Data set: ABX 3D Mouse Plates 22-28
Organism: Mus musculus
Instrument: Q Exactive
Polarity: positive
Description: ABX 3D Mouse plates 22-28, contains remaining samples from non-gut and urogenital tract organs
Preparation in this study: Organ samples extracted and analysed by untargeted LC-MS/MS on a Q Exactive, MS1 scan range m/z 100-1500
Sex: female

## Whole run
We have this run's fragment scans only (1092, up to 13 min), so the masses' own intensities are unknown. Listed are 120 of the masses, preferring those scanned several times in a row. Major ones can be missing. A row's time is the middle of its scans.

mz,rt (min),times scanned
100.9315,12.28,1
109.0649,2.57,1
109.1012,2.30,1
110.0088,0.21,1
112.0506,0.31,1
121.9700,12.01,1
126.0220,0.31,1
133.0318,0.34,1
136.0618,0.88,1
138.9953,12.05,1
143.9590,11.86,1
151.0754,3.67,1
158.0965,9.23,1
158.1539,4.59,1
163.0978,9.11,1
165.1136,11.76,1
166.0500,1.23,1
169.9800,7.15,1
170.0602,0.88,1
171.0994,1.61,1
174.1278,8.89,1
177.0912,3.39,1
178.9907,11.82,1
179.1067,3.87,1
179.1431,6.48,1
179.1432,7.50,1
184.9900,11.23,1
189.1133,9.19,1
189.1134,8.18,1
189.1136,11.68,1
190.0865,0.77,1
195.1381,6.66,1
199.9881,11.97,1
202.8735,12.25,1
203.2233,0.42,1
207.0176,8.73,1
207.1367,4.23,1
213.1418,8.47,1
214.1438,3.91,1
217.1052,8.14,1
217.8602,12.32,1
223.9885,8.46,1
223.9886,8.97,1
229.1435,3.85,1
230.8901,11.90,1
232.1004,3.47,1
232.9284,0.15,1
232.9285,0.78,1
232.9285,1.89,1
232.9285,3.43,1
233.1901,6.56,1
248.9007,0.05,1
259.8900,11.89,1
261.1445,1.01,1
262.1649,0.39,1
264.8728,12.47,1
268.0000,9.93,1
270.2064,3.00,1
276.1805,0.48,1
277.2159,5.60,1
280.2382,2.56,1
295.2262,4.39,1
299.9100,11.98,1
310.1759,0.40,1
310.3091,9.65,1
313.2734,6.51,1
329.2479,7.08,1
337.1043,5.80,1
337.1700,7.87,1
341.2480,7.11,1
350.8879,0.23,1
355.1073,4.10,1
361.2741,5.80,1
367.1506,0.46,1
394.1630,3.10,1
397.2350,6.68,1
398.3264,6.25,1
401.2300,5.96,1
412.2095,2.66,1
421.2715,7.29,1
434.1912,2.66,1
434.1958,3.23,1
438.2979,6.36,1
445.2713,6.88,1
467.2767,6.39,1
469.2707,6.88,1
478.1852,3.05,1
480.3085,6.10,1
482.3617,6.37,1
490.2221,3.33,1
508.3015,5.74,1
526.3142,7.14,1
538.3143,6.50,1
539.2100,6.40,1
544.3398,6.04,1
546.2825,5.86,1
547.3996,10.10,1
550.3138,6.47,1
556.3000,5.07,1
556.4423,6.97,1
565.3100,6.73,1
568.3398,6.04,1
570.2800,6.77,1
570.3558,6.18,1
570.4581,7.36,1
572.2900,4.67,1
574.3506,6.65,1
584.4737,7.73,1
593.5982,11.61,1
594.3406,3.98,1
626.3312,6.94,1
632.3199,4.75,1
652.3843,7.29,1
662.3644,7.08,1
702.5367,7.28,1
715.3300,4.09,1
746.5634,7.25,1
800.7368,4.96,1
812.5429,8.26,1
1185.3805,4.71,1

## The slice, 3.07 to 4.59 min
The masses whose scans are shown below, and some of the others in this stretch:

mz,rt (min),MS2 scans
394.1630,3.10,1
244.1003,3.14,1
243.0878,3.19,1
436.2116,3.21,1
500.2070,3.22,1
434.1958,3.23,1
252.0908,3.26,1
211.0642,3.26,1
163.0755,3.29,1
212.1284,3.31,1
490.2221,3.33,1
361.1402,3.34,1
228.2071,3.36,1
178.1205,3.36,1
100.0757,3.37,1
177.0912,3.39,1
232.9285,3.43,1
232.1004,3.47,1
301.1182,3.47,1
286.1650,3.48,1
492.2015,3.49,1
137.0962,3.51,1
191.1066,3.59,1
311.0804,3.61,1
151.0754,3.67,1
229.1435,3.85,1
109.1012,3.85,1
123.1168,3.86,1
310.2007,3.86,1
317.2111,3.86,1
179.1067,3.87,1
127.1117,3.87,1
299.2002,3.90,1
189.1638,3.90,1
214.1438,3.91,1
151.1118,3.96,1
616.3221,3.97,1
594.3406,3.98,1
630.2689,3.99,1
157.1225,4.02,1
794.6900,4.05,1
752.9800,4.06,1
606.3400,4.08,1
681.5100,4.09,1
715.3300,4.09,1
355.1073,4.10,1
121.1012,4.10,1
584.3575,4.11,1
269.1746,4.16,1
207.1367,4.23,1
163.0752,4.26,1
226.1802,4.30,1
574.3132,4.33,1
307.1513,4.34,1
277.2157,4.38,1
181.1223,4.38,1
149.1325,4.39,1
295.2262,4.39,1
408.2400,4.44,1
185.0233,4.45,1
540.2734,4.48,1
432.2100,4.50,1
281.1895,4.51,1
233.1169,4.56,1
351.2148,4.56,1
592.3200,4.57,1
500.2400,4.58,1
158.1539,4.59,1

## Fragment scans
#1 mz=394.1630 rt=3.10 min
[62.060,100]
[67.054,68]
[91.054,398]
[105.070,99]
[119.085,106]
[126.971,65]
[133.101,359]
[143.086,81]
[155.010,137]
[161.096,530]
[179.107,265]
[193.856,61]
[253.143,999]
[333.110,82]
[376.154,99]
Tentative formulas, best first: C16H29NO8P+ 0.52; C21H25NNaO5+ 0.31. Top candidate: [M+H]+ of C16H28NO8P. Under C16H29NO8P+: fragment formulas: 376.154 C16H27NO7P+, 333.110 C14H22O7P+, 253.143 C14H21O4+, 179.107 C11H15O2+, 161.096 C11H13O+, 155.010 C3H8O5P+, 143.086 C11H11+, 133.101 C10H13+, 119.085 C9H11+, 105.070 C8H9+, 91.054 C7H7+, 67.054 C5H7+, 62.060 C2H8NO+. Mass differences fit C2H8NO4P to 253.143.

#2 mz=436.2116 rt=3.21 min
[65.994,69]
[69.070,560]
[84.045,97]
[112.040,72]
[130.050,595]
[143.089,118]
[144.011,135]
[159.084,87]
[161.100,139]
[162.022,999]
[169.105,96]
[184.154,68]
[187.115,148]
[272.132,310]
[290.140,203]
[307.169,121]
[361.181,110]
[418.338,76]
Likely formula C18H33N3O7S ([M+H]+, ion C18H34N3O7S+).
Peak assignments: 69.070: C5H9+; 84.045: C4H6NO+; 112.040: C5H6NO2+; 130.050: C5H8NO3+; 143.089: C8H15S+; 144.011: C5H6NO2S+; 159.084: C8H15OS+; 161.100: C8H17OS+; 162.022: C5H8NO3S+; 169.105: C10H17S+; 187.115: C10H19OS+; 272.132: C13H22NO3S+; 307.169: C13H27N2O4S+

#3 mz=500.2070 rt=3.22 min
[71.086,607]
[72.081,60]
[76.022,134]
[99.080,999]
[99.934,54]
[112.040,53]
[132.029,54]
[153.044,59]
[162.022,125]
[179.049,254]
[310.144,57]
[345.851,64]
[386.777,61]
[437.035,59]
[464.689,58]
Tentative formulas, best first: C22H34N3O8S+ 0.09. By mass alone: 112.040 C5H6NO2+, 99.080 C6H11O+, 72.081 C4H10N+, 71.086 C5H11+.

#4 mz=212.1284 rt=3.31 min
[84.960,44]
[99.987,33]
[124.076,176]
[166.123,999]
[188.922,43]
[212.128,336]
Ion formula C11H18NO3+; adduct and structure open.
Peak assignments: 124.076: C7H10NO+; 166.123: C10H16NO+; 212.128: C11H18NO3+ (precursor)

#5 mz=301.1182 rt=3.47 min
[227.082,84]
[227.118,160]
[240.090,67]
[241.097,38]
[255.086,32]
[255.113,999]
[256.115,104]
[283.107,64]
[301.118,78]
Likely formula C16H16N2O4 ([M+H]+, ion C16H17N2O4+).
Peak assignments: 227.082: C13H11N2O2+; 227.118: C14H15N2O+; 255.113: C15H15N2O2+; 283.107: C16H15N2O3+; 301.118: C16H17N2O4+ (precursor)
Possible structures for C16H16N2O4 [M+H]+ (probability): 5% C=CC1=C(C)C(=CC2=C(C)C(=CCC(=O)O)C(=O)N2)NC1=O (in silico); 5% C=CC1=C(C)C(=O)NC1=CC1=C(C)C(=CCC(=O)O)C(=O)N1 (in silico); 90% something else

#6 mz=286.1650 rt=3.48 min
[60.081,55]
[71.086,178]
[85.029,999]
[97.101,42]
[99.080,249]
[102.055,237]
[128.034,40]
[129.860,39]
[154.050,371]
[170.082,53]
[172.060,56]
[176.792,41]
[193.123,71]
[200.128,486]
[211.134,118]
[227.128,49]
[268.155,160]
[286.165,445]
[M+H]+ of CAR 7:2;O, C14H23NO5 (rule-based lipid annotation). The places of the oxygens and of any double bond are not determined.
Peak assignments: 60.081: C3H10N+; 71.086: C5H11+; 85.029: C4H5O2+; 97.101: C7H13+; 99.080: C6H11O+; 102.055: C4H8NO2+; 154.050: C7H8NO3+; 170.082: C8H12NO3+; 172.060: C7H10NO4+; 193.123: C12H17O2+; 200.128: C10H18NO3+; 211.134: C12H19O3+; 227.128: C12H19O4+; 268.155: C14H22NO4+; 286.165: C14H24NO5+ (precursor)

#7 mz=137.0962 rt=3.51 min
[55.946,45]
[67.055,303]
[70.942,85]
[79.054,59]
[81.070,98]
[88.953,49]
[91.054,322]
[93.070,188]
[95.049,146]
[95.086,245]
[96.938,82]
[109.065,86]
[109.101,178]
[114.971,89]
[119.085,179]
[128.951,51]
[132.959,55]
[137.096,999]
Ion formula C9H13O+; adduct and structure open.
Peak assignments: 67.055: C5H7+; 79.054: C6H7+; 81.070: C6H9+; 91.054: C7H7+; 93.070: C7H9+; 95.049: C6H7O+; 95.086: C7H11+; 109.065: C7H9O+; 109.101: C8H13+; 119.085: C9H11+; 137.096: C9H13O+ (precursor)

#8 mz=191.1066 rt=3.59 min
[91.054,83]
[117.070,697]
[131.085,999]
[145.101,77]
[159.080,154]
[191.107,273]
Ion formula C12H15O2+; adduct and structure open.
Peak assignments: 91.054: C7H7+; 117.070: C9H9+; 131.085: C10H11+; 145.101: C11H13+; 159.080: C11H11O+; 191.107: C12H15O2+ (precursor)

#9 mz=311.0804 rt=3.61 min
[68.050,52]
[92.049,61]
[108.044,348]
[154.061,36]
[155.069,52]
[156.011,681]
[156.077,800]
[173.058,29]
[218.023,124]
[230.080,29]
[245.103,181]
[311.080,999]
Putatively Sulfadimethoxine (C12H14N4O4S, [M+H]+): COc1nc(NS(=O)(=O)c2ccc(N)cc2)cc(OC)n1 Alternative with the same formula: Sulfadoxine (COc1ncnc(NS(=O)(=O)c2ccc(N)cc2)c1OC).
Peak assignments: 92.049: C6H6N+; 108.044: C6H6NO+; 154.061: C6H8N3O2+; 156.011: C6H6NO2S+; 156.077: C6H10N3O2+; 218.023: C6H8N3O4S+; 245.103: C12H13N4O2+; 311.080: C12H15N4O4S+ (precursor)

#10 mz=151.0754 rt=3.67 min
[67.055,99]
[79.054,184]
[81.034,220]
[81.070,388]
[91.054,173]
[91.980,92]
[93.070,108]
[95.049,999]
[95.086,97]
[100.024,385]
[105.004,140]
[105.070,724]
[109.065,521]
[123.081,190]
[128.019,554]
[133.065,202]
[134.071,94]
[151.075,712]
Ion formula C9H11O2+; adduct and structure open.
Peak assignments: 67.055: C5H7+; 79.054: C6H7+; 81.034: C5H5O+; 81.070: C6H9+; 91.054: C7H7+; 93.070: C7H9+; 95.049: C6H7O+; 95.086: C7H11+; 105.070: C8H9+; 109.065: C7H9O+; 123.081: C8H11O+; 133.065: C9H9O+; 151.075: C9H11O2+ (precursor)

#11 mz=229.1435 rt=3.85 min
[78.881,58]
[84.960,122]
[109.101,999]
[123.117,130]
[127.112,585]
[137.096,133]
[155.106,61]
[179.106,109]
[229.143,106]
Likely formula C12H20O4 ([M+H]+, ion C12H21O4+). Class: Keto acids and derivatives.
Peak assignments: 109.101: C8H13+; 123.117: C9H15+; 127.112: C8H15O+; 137.096: C9H13O+; 155.106: C9H15O2+; 179.106: C11H15O2+; 229.143: C12H21O4+ (precursor)

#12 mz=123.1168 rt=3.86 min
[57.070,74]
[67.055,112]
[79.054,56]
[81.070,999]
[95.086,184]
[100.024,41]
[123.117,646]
Ion formula C9H15+; adduct and structure open.
Peak assignments: 57.070: C4H9+; 67.055: C5H7+; 79.054: C6H7+; 81.070: C6H9+; 95.086: C7H11+; 123.117: C9H15+ (precursor)

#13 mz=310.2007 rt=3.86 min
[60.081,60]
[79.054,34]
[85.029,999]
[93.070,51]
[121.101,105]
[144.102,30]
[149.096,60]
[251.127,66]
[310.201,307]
[M+H]+ of CAR 10:3, C17H27NO4 (rule-based lipid annotation). The chain is known only by its carbons and double bonds.
Peak assignments: 60.081: C3H10N+; 85.029: C4H5O2+; 93.070: C7H9+; 121.101: C9H13+; 149.096: C10H13O+; 251.127: C14H19O4+; 310.201: C17H28NO4+ (precursor)

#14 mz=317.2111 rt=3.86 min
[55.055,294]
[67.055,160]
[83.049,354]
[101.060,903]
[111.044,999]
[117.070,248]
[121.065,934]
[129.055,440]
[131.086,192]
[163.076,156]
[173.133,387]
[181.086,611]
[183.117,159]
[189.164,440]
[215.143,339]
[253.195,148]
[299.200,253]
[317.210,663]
Ion formula C20H29O3+; adduct and structure open.
Peak assignments: 55.055: C4H7+; 67.055: C5H7+; 83.049: C5H7O+; 101.060: C5H9O2+; 111.044: C6H7O2+; 117.070: C9H9+; 121.065: C8H9O+; 129.055: C6H9O3+; 131.086: C10H11+; 163.076: C10H11O2+; 173.133: C13H17+; 181.086: C10H13O3+; 183.117: C14H15+; 189.164: C14H21+; 215.143: C15H19O+; 253.195: C19H25+; 299.200: C20H27O2+; 317.210: C20H29O3+ (precursor)

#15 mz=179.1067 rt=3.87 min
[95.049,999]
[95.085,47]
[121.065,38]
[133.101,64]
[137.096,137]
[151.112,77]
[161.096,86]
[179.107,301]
Ion formula C11H15O2+; adduct and structure open.
Peak assignments: 95.049: C6H7O+; 95.085: C7H11+; 133.101: C10H13+; 137.096: C9H13O+; 151.112: C10H15O+; 161.096: C11H13O+; 179.107: C11H15O2+ (precursor)

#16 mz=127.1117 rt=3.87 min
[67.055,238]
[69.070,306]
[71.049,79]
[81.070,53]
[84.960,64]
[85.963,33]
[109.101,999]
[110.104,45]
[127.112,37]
Ion formula C8H15O+; adduct and structure open.
Peak assignments: 67.055: C5H7+; 69.070: C5H9+; 71.049: C4H7O+; 81.070: C6H9+; 109.101: C8H13+; 127.112: C8H15O+ (precursor)

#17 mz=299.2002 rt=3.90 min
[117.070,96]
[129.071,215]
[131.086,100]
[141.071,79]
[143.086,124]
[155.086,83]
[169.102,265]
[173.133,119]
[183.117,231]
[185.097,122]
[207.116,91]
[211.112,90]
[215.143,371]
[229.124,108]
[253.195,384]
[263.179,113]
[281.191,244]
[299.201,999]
Ion formula C20H27O2+; adduct and structure open.
Peak assignments: 117.070: C9H9+; 129.071: C10H9+; 131.086: C10H11+; 141.071: C11H9+; 143.086: C11H11+; 155.086: C12H11+; 169.102: C13H13+; 173.133: C13H17+; 183.117: C14H15+; 185.097: C13H13O+; 211.112: C15H15O+; 215.143: C15H19O+; 253.195: C19H25+; 263.179: C20H23+; 281.191: C20H25O+; 299.201: C20H27O2+ (precursor)

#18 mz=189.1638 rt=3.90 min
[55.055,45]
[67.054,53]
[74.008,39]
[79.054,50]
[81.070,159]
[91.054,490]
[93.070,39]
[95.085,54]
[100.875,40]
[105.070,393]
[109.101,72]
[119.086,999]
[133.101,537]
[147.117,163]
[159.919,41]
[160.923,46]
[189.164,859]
Ion formula C14H21+; adduct and structure open.
Peak assignments: 55.055: C4H7+; 67.054: C5H7+; 79.054: C6H7+; 81.070: C6H9+; 91.054: C7H7+; 95.085: C7H11+; 105.070: C8H9+; 109.101: C8H13+; 119.086: C9H11+; 133.101: C10H13+; 147.117: C11H15+; 189.164: C14H21+ (precursor)

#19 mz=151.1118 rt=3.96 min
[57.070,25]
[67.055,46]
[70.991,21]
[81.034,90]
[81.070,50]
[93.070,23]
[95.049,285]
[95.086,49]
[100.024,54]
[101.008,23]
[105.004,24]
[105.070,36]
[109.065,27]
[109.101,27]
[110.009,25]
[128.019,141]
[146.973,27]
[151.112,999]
Ion formula C10H15O+; adduct and structure open.
Peak assignments: 57.070: C4H9+; 67.055: C5H7+; 81.034: C5H5O+; 81.070: C6H9+; 93.070: C7H9+; 95.049: C6H7O+; 95.086: C7H11+; 105.070: C8H9+; 109.065: C7H9O+; 109.101: C8H13+; 151.112: C10H15O+ (precursor)
Possible structures for C10H14O [M+H]+ (probability): 8% Cuminyl alcohol, CC(C)c1ccc(CO)cc1; 6% Adamantanone, O=C1C2CC3CC(C2)CC1C3; 86% something else

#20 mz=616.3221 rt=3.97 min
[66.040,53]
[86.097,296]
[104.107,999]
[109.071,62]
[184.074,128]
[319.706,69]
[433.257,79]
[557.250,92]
Best ion formula, uncertain: C28H52NNaO10P+. This ion alone may not settle the call.
Peak assignments: 86.097: C5H12N+; 104.107: C5H14NO+; 557.250: C25H43NaO10P+

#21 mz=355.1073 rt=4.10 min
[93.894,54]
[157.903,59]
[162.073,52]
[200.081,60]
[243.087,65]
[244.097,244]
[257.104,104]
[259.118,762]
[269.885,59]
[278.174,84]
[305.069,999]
Likely formula C14H18N4O5S ([M+H]+, ion C14H19N4O5S+).
Peak assignments: 200.081: C11H10N3O+; 243.087: C12H11N4O2+; 257.104: C13H13N4O2+; 305.069: C13H13N4O3S+

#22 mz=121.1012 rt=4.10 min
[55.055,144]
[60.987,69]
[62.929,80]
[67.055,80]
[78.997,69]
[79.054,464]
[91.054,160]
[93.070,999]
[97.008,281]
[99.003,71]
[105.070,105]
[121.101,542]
Ion formula C9H13+; adduct and structure open.
Peak assignments: 55.055: C4H7+; 67.055: C5H7+; 79.054: C6H7+; 91.054: C7H7+; 93.070: C7H9+; 105.070: C8H9+; 121.101: C9H13+ (precursor)

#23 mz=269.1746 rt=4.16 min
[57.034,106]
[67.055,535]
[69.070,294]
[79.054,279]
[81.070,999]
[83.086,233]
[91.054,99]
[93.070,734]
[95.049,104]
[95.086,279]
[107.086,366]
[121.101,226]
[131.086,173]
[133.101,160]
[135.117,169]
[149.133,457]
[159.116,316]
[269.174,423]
Ion formula C15H25O4+; adduct and structure open.
Peak assignments: 57.034: C3H5O+; 67.055: C5H7+; 69.070: C5H9+; 79.054: C6H7+; 81.070: C6H9+; 83.086: C6H11+; 91.054: C7H7+; 93.070: C7H9+; 95.049: C6H7O+; 95.086: C7H11+; 107.086: C8H11+; 121.101: C9H13+; 131.086: C10H11+; 133.101: C10H13+; 135.117: C10H15+; 149.133: C11H17+; 159.116: C12H15+; 269.174: C15H25O4+ (precursor)

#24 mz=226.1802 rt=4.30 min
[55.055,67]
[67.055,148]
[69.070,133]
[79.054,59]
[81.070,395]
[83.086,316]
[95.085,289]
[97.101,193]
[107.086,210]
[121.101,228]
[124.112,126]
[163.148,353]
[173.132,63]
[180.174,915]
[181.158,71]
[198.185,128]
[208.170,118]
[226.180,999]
Ion formula C13H24NO2+; adduct and structure open.
Peak assignments: 55.055: C4H7+; 67.055: C5H7+; 69.070: C5H9+; 79.054: C6H7+; 81.070: C6H9+; 83.086: C6H11+; 95.085: C7H11+; 97.101: C7H13+; 107.086: C8H11+; 121.101: C9H13+; 124.112: C8H14N+; 163.148: C12H19+; 173.132: C13H17+; 180.174: C12H22N+; 181.158: C12H21O+; 198.185: C12H24NO+; 208.170: C13H22NO+; 226.180: C13H24NO2+ (precursor)

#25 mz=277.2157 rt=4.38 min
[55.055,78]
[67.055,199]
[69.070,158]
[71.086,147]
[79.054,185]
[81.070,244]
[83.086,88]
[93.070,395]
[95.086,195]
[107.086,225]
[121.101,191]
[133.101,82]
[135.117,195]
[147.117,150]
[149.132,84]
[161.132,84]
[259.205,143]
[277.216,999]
Ion formula C18H29O2+; adduct and structure open.
Peak assignments: 55.055: C4H7+; 67.055: C5H7+; 69.070: C5H9+; 71.086: C5H11+; 79.054: C6H7+; 81.070: C6H9+; 83.086: C6H11+; 93.070: C7H9+; 95.086: C7H11+; 107.086: C8H11+; 121.101: C9H13+; 133.101: C10H13+; 135.117: C10H15+; 147.117: C11H15+; 149.132: C11H17+; 161.132: C12H17+; 259.205: C18H27O+; 277.216: C18H29O2+ (precursor)

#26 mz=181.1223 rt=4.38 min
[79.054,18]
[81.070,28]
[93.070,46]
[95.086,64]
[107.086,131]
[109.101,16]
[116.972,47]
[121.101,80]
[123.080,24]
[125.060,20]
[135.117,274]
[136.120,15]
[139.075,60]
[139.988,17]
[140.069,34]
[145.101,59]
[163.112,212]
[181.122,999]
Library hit: Dihydroactinidiolide; C11H16O2; [M+H]+; CC1(C)CCCC2(C)OC(=O)C=C12.
Peak assignments: 79.054: C6H7+; 81.070: C6H9+; 93.070: C7H9+; 95.086: C7H11+; 107.086: C8H11+; 109.101: C8H13+; 121.101: C9H13+; 123.080: C8H11O+; 125.060: C7H9O2+; 135.117: C10H15+; 139.075: C8H11O2+; 145.101: C11H13+; 163.112: C11H15O+; 181.122: C11H17O2+ (precursor)

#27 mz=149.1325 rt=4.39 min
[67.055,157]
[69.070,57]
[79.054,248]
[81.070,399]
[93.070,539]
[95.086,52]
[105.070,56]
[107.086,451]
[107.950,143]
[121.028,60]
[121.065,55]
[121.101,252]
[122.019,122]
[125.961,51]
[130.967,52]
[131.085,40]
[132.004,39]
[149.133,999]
Ion formula C11H17+; adduct and structure open.
Peak assignments: 67.055: C5H7+; 69.070: C5H9+; 79.054: C6H7+; 81.070: C6H9+; 93.070: C7H9+; 95.086: C7H11+; 105.070: C8H9+; 107.086: C8H11+; 121.101: C9H13+; 149.133: C11H17+ (precursor)

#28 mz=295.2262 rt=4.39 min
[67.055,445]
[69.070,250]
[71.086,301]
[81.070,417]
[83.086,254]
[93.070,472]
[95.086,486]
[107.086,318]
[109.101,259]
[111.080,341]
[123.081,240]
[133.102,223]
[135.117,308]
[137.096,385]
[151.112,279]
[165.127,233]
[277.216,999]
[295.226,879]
Ion formula C18H31O3+; adduct and structure open.
Peak assignments: 67.055: C5H7+; 69.070: C5H9+; 71.086: C5H11+; 81.070: C6H9+; 83.086: C6H11+; 93.070: C7H9+; 95.086: C7H11+; 107.086: C8H11+; 109.101: C8H13+; 111.080: C7H11O+; 123.081: C8H11O+; 133.102: C10H13+; 135.117: C10H15+; 137.096: C9H13O+; 151.112: C10H15O+; 165.127: C11H17O+; 277.216: C18H29O2+; 295.226: C18H31O3+ (precursor)

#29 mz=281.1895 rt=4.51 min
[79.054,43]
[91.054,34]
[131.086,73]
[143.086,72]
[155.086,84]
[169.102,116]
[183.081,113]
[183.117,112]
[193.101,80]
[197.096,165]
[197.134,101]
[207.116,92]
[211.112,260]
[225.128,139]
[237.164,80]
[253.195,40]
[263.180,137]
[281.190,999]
Ion formula C20H25O+; adduct and structure open.
Peak assignments: 79.054: C6H7+; 91.054: C7H7+; 131.086: C10H11+; 143.086: C11H11+; 155.086: C12H11+; 169.102: C13H13+; 183.081: C13H11O+; 183.117: C14H15+; 193.101: C15H13+; 197.096: C14H13O+; 197.134: C15H17+; 207.116: C16H15+; 211.112: C15H15O+; 225.128: C16H17O+; 237.164: C18H21+; 253.195: C19H25+; 263.180: C20H23+; 281.190: C20H25O+ (precursor)

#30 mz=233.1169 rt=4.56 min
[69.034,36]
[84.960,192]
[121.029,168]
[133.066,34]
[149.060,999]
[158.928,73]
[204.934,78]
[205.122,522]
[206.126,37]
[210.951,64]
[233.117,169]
Ion formula C14H17O3+; adduct and structure open. Class: Organooxygen compounds.
Peak assignments: 121.029: C7H5O2+; 149.060: C9H9O2+; 205.122: C13H17O2+; 233.117: C14H17O3+ (precursor)

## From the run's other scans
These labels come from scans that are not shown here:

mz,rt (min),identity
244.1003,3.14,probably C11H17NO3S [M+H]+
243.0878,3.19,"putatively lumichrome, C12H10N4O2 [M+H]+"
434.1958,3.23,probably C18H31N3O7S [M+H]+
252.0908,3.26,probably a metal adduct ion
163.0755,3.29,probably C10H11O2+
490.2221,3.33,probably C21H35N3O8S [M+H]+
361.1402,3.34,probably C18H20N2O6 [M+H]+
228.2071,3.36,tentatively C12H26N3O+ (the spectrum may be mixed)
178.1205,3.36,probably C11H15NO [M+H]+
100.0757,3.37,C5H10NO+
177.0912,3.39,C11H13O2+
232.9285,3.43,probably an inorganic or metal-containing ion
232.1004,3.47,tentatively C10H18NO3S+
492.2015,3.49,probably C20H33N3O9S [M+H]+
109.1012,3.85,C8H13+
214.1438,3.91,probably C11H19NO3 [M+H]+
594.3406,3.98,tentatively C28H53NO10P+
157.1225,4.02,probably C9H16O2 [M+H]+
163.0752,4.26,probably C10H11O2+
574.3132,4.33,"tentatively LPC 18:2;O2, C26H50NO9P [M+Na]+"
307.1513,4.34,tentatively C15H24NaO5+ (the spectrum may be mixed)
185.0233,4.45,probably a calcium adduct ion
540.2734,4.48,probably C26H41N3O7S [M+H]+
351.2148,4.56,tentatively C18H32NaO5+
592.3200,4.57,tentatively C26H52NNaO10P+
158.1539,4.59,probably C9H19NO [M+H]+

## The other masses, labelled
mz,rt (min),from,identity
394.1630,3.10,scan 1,no label
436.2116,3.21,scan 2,probably C18H33N3O7S [M+H]+
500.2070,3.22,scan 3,no label
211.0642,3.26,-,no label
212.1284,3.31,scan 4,C11H18NO3+
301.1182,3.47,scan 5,probably C16H16N2O4 [M+H]+
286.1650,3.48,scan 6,"CAR 7:2;O, C14H23NO5 [M+H]+"
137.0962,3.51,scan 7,C9H13O+
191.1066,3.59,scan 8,C12H15O2+
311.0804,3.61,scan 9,"putatively Sulfadimethoxine or an isomer, C12H14N4O4S [M+H]+, often an added standard"
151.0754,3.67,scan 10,C9H11O2+
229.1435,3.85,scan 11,probably C12H20O4 [M+H]+
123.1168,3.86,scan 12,C9H15+
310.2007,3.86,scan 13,"CAR 10:3, C17H27NO4 [M+H]+"
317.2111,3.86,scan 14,C20H29O3+
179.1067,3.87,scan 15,C11H15O2+
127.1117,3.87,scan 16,C8H15O+
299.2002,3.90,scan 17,C20H27O2+
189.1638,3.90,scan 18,C14H21+
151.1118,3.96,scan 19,C10H15O+
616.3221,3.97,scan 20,tentatively C28H52NNaO10P+
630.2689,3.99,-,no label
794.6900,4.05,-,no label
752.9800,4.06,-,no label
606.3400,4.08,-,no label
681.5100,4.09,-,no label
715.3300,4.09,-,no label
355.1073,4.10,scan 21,probably C14H18N4O5S [M+H]+
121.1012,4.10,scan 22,C9H13+
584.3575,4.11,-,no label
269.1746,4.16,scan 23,C15H25O4+
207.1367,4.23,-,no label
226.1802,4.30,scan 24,C13H24NO2+
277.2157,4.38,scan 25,C18H29O2+
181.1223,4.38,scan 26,"putatively Dihydroactinidiolide, C11H16O2 [M+H]+"
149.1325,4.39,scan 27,C11H17+
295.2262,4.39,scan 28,C18H31O3+
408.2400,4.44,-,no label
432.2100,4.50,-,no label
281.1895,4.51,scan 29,C20H25O+
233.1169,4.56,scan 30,C14H17O3+
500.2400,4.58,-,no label